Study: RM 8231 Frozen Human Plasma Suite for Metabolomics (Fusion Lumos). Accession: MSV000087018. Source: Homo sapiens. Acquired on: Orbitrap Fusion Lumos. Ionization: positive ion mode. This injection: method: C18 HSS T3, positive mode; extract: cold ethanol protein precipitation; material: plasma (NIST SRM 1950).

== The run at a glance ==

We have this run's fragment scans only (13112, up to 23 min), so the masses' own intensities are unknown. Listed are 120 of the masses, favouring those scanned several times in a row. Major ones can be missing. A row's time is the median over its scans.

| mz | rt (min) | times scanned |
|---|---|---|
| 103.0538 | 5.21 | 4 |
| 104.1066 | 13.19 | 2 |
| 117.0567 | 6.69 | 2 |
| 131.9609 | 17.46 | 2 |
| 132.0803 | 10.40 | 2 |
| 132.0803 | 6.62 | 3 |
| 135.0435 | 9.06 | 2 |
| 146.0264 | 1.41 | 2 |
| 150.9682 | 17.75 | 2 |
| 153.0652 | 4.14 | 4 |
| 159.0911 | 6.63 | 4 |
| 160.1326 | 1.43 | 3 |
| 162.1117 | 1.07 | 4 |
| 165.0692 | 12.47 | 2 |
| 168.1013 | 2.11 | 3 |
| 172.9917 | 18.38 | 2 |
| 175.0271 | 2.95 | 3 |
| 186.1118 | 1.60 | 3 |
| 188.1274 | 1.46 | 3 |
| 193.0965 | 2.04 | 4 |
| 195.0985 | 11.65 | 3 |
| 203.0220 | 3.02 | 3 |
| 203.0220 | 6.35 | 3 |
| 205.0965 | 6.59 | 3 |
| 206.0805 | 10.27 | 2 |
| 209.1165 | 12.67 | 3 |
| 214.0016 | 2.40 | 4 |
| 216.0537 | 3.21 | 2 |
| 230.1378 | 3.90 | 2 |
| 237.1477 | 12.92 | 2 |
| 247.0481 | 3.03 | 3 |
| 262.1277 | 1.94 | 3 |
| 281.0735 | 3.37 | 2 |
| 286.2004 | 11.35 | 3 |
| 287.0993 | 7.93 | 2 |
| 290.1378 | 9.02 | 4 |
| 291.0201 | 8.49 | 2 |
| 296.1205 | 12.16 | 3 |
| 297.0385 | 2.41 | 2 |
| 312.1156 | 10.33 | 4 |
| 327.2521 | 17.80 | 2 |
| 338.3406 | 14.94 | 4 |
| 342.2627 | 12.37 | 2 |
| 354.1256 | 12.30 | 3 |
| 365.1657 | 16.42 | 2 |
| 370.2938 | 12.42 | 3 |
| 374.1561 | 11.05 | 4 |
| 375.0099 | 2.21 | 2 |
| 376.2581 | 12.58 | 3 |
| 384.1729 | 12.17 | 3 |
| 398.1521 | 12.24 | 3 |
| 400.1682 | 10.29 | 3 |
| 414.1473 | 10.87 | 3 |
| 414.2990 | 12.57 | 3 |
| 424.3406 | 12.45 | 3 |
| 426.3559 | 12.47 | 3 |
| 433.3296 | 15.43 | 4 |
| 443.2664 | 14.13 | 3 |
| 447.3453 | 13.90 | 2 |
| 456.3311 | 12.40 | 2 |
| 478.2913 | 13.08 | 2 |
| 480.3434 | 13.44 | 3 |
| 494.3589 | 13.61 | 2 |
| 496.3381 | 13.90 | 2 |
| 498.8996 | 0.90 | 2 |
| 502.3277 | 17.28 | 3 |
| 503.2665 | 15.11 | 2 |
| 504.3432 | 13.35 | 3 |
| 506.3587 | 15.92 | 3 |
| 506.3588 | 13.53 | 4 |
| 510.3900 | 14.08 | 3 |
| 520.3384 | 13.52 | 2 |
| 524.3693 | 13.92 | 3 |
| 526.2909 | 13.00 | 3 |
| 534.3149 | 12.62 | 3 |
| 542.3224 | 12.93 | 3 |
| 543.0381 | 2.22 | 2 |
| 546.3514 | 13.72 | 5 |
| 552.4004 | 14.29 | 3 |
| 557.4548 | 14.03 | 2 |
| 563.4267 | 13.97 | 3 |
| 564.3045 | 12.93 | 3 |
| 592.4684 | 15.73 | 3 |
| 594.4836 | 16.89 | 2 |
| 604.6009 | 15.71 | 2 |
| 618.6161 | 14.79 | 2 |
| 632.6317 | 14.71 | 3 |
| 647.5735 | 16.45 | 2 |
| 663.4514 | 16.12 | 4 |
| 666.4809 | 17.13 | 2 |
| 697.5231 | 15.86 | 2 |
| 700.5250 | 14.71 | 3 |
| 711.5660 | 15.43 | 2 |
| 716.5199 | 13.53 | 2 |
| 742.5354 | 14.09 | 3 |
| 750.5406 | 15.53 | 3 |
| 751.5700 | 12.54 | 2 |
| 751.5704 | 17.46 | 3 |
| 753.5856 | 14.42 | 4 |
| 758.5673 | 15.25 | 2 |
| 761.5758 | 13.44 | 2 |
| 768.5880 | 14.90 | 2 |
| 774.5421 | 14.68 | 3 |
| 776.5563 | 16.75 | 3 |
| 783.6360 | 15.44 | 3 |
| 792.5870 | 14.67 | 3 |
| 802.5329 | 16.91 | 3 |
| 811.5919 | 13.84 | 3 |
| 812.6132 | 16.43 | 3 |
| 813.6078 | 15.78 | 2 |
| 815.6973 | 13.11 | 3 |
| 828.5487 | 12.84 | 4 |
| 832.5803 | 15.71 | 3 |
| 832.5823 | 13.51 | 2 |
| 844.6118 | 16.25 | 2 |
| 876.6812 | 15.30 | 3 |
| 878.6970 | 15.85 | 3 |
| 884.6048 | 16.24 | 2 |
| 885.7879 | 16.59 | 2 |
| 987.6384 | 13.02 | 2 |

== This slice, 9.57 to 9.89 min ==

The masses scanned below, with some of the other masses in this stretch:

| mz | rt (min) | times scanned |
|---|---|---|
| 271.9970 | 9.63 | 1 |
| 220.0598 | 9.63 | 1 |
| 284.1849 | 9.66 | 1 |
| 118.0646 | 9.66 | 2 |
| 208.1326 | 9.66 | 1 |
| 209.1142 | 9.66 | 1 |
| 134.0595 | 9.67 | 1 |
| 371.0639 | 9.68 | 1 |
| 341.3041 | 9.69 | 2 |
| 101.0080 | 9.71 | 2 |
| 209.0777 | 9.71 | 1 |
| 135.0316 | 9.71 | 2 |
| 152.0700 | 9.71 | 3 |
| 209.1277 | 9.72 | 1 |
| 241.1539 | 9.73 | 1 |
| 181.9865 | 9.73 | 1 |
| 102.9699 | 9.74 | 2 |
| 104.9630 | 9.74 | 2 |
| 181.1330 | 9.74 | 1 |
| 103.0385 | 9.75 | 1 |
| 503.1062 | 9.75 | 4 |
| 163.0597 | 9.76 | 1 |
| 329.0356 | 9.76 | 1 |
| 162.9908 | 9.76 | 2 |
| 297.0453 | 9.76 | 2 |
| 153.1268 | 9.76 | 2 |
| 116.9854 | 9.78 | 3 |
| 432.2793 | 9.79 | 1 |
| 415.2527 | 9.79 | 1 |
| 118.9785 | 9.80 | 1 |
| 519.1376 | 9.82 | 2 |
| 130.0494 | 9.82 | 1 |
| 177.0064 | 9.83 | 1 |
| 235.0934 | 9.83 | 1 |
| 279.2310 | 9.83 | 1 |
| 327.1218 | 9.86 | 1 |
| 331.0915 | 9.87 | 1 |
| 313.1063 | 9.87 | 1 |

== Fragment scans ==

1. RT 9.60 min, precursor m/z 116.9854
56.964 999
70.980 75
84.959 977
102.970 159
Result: Reads as inorganic or metal-containing ion. Confidence 0.80.

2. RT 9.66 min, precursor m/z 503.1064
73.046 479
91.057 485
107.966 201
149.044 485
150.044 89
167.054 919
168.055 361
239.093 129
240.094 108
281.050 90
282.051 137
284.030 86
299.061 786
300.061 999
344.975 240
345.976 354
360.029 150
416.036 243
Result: Reads as siloxane background ion. Confidence 0.95.

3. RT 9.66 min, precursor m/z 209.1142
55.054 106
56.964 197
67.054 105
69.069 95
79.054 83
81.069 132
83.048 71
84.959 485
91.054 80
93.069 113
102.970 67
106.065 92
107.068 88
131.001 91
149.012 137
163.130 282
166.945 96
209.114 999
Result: Ion formula C10H18NaO3+; adduct and structure open.

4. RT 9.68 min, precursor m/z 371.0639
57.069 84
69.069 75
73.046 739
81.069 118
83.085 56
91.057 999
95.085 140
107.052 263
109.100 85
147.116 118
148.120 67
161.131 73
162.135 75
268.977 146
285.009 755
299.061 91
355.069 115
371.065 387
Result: Reads as siloxane background ion. Confidence 0.95.

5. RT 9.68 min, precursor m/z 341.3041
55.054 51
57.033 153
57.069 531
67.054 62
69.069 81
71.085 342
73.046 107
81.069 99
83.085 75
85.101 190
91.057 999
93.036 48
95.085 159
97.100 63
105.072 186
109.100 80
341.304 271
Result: Ion formula C21H41O3+; adduct and structure open. Confidence 1.00. Class: Glycerolipids.
Peak formulas, by exact mass:
55.054 C4H7+
57.033 C3H5O+
57.069 C4H9+
67.054 C5H7+
69.069 C5H9+
71.085 C5H11+
81.069 C6H9+
83.085 C6H11+
85.101 C6H13+
95.085 C7H11+
97.100 C7H13+
109.100 C8H13+
341.304 C21H41O3+ precursor

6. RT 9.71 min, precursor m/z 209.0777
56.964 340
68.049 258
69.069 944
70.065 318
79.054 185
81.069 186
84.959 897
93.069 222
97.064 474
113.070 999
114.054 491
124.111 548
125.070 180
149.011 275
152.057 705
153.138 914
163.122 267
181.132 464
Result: Low-mass fragments fit 114.054 C5H8NO2+, 113.070 C5H9N2O+, 97.064 C6H9O+, 93.069 C7H9+, 81.069 C6H9+, 79.054 C6H7+, 70.065 C4H8N+, 69.069 C5H9+, 68.049 C4H6N+. Possible markers: 70.065 (proline immonium).

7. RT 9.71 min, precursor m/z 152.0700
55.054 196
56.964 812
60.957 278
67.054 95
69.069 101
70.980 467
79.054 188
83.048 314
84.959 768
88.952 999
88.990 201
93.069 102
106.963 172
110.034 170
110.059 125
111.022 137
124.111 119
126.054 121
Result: Ion formula probably C8H10NO2+. Much of the strong signal is not assigned to this ion.

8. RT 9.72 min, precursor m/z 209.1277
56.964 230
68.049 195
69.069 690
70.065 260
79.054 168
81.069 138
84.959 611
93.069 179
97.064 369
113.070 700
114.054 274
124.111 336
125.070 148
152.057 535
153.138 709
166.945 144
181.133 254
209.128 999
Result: Ion formula probably C11H17N2O2+. Confidence 0.88.
Peak formulas, by exact mass:
68.049 C4H6N+ (C7H11NO2 lost)
69.069 C5H9+ (C6H8N2O2 lost)
70.065 C4H8N+ (C7H9NO2 lost)
79.054 C6H7+ (C5H10N2O2 lost)
81.069 C6H9+ (C5H8N2O2 lost)
93.069 C7H9+ (C4H8N2O2 lost)
97.064 C6H9O+ (C5H8N2O lost)
113.070 C5H9N2O+ (C6H8O lost)
114.054 C5H8NO2+ (C6H9N lost)
124.111 C8H14N+ (C3H3NO2 lost)
125.070 C6H9N2O+ (C5H8O lost)
152.057 C7H8N2O2+•
153.138 C9H17N2+ (C2O2 lost)
181.133 C10H17N2O+ (CO lost)
209.128 C11H17N2O2+ precursor

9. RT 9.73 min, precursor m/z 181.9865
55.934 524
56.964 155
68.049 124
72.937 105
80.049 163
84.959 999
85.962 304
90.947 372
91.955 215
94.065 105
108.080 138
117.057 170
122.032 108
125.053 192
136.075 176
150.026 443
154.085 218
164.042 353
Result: Unassigned.

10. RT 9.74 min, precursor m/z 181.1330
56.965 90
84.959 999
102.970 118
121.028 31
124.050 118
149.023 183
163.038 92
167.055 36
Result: Ion formula probably C10H17N2O+. May be an in-source fragment. Much of the strong signal is not assigned to this ion.

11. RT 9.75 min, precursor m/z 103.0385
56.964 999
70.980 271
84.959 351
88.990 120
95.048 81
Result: Ion formula probably C4H7O3+. May be an in-source fragment. Much of the strong signal is not assigned to this ion.

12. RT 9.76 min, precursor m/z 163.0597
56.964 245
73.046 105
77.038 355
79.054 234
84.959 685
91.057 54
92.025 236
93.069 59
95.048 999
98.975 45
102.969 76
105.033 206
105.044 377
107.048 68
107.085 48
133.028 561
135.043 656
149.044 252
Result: Ion formula probably C6H11O5+.

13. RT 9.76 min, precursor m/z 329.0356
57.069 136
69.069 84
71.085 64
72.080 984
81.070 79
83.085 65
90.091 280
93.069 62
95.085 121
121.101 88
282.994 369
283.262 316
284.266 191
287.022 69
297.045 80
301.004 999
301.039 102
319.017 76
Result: Losses from the precursor: CO to 301.039, C2H4 to 301.004. Low-mass fragments fit 121.101 C9H13+, 95.085 C7H11+, 93.069 C7H9+, 90.091 C4H12NO+, 83.085 C6H11+, 81.070 C6H9+, 72.080 C4H10N+, 71.085 C5H11+, 69.069 C5H9+, 57.069 C4H9+.

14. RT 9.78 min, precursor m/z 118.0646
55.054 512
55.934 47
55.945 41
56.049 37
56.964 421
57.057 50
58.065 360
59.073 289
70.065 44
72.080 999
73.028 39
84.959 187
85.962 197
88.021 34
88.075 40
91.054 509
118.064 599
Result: Ion formula probably C8H8N+.

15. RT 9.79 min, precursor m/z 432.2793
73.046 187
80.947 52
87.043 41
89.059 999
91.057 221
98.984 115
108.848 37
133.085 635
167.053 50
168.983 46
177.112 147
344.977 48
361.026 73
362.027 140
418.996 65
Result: Ion formula probably C18H42NO10+. This ion alone may not settle the call. Confidence 0.74.
Peak formulas, by exact mass:
87.043 C4H7O2+
89.059 C4H9O2+
133.085 C6H13O3+
167.053 C5H11O6+
177.112 C8H17O4+

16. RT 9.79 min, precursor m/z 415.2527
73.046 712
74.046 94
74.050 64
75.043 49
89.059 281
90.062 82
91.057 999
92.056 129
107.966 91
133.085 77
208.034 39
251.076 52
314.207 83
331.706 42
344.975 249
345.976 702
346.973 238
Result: Ion formula probably C18H39O10+. Much of the strong signal is not assigned to this ion.

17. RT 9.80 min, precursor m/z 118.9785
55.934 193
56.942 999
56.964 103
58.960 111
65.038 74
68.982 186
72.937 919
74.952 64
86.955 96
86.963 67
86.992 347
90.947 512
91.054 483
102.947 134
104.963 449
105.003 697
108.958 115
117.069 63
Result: Reads as iron adduct ion (FeC2H7O2+). Confidence 0.97.

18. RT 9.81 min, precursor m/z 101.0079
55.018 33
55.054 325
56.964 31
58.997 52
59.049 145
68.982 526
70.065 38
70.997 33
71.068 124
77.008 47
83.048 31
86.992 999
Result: Reads as magnesium adduct ion (MgC2H5O3+). Confidence 0.97.

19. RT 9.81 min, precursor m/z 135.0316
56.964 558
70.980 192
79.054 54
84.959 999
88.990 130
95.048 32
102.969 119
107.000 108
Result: Losses from the precursor: C2H4 to 107.000, C2H6O to 88.990.

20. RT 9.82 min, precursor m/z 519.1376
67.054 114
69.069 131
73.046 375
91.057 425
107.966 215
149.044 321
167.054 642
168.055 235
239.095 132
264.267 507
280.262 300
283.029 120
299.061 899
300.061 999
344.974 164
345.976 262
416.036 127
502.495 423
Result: Reads as siloxane background ion. This scan alone may not settle the call. Confidence 0.93.

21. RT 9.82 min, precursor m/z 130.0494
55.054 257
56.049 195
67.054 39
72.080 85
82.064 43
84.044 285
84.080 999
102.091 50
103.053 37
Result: C5H8NO3+; most likely C5H7NO3 as [M+H]+. No structure assigned. Much of the strong signal is not assigned to this ion.

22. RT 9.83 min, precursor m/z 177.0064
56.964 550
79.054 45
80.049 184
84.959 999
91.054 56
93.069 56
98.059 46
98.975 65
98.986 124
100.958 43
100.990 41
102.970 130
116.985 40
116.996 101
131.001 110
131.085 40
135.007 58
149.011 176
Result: Reads as calcium adduct ion (CaC4H9O5+). Confidence 0.90.

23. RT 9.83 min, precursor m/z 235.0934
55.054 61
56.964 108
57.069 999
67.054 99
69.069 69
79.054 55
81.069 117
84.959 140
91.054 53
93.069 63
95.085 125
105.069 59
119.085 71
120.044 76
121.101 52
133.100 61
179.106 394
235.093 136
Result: C11H16NaO4+; most likely C11H16O4 as [M+Na]+. No structure assigned. Confidence 0.85.
Peak formulas, by exact mass:
55.054 C4H7+ (C7H9NaO4 lost)
57.069 C4H9+ (C7H7NaO4 lost)
67.054 C5H7+ (C6H9NaO4 lost)
69.069 C5H9+ (C6H7NaO4 lost)
79.054 C6H7+ (C5H9NaO4 lost)
81.069 C6H9+ (C5H7NaO4 lost)
91.054 C7H7+ (C4H9NaO4 lost)
93.069 C7H9+ (C4H7NaO4 lost)
95.085 C7H11+ (C4H5NaO4 lost)
105.069 C8H9+ (C3H7NaO4 lost)
119.085 C9H11+ (C2H5NaO4 lost)
121.101 C9H13+ (C2H3NaO4 lost)
133.100 C10H13+ (CH3NaO4 lost)
235.093 C11H16NaO4+ precursor

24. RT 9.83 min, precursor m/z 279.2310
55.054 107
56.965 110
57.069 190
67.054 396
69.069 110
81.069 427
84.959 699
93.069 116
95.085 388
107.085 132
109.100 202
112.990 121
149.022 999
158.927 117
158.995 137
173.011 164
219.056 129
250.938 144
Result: Ion formula probably C18H31O2+. Much of the strong signal is not assigned to this ion.

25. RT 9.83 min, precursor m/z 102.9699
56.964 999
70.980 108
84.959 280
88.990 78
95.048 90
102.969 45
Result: Reads as calcium adduct ion (CaCH3O3+). Confidence 0.91.

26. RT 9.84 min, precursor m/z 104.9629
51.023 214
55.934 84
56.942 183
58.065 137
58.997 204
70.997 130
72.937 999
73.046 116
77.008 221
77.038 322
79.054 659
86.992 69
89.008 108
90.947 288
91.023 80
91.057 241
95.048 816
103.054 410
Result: Losses from the precursor: CH4O to 72.937.

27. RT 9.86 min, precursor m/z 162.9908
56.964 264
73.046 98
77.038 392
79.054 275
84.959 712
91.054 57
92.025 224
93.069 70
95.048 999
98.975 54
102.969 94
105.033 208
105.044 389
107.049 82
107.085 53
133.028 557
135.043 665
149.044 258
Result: Reads as calcium adduct ion (CaC3H7O5+). Confidence 0.51.

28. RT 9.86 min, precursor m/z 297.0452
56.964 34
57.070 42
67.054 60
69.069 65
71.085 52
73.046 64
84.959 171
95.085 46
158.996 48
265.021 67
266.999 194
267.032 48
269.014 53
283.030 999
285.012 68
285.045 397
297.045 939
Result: Low-mass fragments fit 71.085 C5H11+, 69.069 C5H9+, 67.054 C5H7+.

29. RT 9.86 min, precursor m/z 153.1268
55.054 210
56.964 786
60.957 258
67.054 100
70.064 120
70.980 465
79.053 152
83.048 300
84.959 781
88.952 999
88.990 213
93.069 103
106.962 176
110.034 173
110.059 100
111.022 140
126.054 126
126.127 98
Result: Low-mass fragments fit 93.069 C7H9+, 83.048 C5H7O+, 79.053 C6H7+, 67.054 C5H7+, 55.054 C4H7+.

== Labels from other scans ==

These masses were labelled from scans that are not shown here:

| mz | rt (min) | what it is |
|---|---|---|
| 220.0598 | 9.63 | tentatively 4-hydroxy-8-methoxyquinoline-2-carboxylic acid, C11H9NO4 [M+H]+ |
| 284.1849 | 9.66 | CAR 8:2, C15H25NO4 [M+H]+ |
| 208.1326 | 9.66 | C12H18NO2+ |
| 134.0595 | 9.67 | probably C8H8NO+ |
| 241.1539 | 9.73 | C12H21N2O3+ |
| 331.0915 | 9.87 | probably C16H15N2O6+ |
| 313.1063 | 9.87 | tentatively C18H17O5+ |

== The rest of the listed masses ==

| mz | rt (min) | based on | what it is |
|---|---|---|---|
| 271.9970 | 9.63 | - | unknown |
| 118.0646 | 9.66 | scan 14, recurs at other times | tentatively C8H8N+ (perhaps background, or a peak's tail) |
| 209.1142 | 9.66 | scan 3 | probably C10H18NaO3+ |
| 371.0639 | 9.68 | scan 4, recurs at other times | probably a siloxane background ion (perhaps background, or a peak's tail) |
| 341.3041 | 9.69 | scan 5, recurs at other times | C21H41O3+ (perhaps background, or a peak's tail) |
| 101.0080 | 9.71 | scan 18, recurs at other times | probably a magnesium adduct ion (perhaps background, or a peak's tail) |
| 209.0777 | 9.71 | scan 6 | unknown |
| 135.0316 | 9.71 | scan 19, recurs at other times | unknown (perhaps background, or a peak's tail) |
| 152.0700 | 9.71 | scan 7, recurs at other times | tentatively C8H10NO2+ (the spectrum may be mixed) (perhaps background, or a peak's tail) |
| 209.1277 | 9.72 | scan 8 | tentatively C11H17N2O2+ |
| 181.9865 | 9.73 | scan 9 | unknown |
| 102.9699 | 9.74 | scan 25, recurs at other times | probably a calcium adduct ion (perhaps background, or a peak's tail) |
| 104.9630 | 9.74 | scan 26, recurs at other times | unknown (perhaps background, or a peak's tail) |
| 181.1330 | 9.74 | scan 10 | tentatively C10H17N2O+ (the spectrum may be mixed) |
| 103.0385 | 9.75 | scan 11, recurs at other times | tentatively C4H7O3+ (the spectrum may be mixed) (perhaps background, or a peak's tail) |
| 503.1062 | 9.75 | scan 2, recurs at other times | probably a siloxane background ion (perhaps background, or a peak's tail) |
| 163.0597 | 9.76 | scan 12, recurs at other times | tentatively C6H11O5+ (perhaps background, or a peak's tail) |
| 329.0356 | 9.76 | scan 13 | unknown |
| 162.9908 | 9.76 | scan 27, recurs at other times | probably a calcium adduct ion (perhaps background, or a peak's tail) |
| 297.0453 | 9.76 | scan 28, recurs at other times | unknown (perhaps background, or a peak's tail) |
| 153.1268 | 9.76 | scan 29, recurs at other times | unknown (perhaps background, or a peak's tail) |
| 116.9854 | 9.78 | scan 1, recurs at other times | probably an inorganic or metal-containing ion (perhaps background, or a peak's tail) |
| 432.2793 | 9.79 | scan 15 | tentatively C18H42NO10+ |
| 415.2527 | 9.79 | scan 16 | tentatively C18H39O10+ (the spectrum may be mixed) |
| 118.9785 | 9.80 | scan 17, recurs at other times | probably an iron adduct ion (perhaps background, or a peak's tail) |
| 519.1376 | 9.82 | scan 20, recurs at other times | probably a siloxane background ion (perhaps background, or a peak's tail) |
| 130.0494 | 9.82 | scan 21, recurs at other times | probably C5H7NO3 [M+H]+ (the spectrum may be mixed) (perhaps background, or a peak's tail) |
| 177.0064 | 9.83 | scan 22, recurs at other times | probably a calcium adduct ion (perhaps background, or a peak's tail) |
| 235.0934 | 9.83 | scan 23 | probably C11H16O4 [M+Na]+ |
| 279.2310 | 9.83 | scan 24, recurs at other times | tentatively C18H31O2+ (the spectrum may be mixed) (perhaps background, or a peak's tail) |
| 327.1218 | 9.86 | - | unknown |